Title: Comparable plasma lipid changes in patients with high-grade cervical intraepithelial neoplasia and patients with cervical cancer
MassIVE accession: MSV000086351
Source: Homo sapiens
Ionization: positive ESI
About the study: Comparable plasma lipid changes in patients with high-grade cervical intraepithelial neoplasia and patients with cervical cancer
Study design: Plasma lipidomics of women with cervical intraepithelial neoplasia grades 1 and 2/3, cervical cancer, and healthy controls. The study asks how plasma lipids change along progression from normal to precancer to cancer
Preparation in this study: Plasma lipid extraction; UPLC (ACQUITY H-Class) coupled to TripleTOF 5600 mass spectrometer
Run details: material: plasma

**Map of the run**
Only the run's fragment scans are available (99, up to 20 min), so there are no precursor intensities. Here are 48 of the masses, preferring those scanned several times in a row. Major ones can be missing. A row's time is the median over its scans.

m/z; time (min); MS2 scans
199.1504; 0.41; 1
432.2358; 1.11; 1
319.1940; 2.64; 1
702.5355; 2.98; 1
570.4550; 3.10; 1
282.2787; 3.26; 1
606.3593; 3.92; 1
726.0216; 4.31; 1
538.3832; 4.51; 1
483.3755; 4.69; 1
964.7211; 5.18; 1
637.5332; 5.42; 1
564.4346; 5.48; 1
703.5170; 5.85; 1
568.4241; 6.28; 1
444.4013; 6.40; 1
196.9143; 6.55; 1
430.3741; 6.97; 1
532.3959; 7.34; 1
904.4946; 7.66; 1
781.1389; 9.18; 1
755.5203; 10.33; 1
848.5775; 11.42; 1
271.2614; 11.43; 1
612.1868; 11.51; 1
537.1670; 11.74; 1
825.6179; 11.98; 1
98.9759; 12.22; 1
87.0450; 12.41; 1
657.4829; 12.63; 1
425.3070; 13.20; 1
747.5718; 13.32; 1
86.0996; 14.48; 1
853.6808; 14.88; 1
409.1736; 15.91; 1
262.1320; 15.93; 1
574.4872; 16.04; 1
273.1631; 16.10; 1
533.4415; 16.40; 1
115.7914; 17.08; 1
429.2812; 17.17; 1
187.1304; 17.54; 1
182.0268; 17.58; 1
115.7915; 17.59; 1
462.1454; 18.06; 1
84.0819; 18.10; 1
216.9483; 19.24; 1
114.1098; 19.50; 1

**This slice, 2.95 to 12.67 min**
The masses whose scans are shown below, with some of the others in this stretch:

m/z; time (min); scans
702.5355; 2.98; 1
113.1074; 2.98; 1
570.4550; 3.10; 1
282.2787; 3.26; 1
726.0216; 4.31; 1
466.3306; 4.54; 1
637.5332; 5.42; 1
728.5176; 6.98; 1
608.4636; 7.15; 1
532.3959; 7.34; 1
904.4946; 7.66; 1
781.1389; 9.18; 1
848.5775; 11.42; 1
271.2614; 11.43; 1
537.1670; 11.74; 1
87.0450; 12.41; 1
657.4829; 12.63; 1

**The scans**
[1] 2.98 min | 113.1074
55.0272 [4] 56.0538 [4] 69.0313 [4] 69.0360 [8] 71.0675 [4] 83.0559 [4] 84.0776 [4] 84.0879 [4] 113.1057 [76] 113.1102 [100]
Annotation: C6H13N2+; most likely C6H12N2 as [M+H]+. No structure assigned.

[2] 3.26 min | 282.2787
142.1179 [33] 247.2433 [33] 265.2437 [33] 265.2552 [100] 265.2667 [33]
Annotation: Best ion formula, uncertain: C18H36NO+. A better scan would help confirm this.

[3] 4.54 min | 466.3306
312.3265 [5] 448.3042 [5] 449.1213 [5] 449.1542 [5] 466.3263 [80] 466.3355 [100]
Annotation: Best ion formula, uncertain: C23H49NO6P+. A better scan would help confirm this.

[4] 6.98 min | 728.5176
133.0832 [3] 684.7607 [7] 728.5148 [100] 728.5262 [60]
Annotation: Best ion formula, uncertain: C40H75NO8P+. A better scan would help confirm this.

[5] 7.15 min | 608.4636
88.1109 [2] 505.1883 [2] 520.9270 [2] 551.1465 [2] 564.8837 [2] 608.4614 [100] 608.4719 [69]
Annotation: Best ion formula, uncertain: C32H67NO7P+. A better scan would help confirm this.

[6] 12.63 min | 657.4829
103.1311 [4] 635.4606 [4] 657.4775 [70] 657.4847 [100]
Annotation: Best ion formula, uncertain: C39H70KO5+. This ion alone may not settle the call.

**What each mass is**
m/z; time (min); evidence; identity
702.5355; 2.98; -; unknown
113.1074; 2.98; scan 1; probably C6H12N2 [M+H]+
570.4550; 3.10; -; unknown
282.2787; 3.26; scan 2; tentatively C18H36NO+
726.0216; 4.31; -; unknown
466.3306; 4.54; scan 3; tentatively C23H49NO6P+
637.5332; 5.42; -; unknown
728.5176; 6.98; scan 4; tentatively C40H75NO8P+
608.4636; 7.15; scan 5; tentatively C32H67NO7P+
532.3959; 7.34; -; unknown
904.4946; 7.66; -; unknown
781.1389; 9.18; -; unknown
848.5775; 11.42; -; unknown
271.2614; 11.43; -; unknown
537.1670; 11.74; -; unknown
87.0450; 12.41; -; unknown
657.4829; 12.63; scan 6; tentatively C39H70KO5+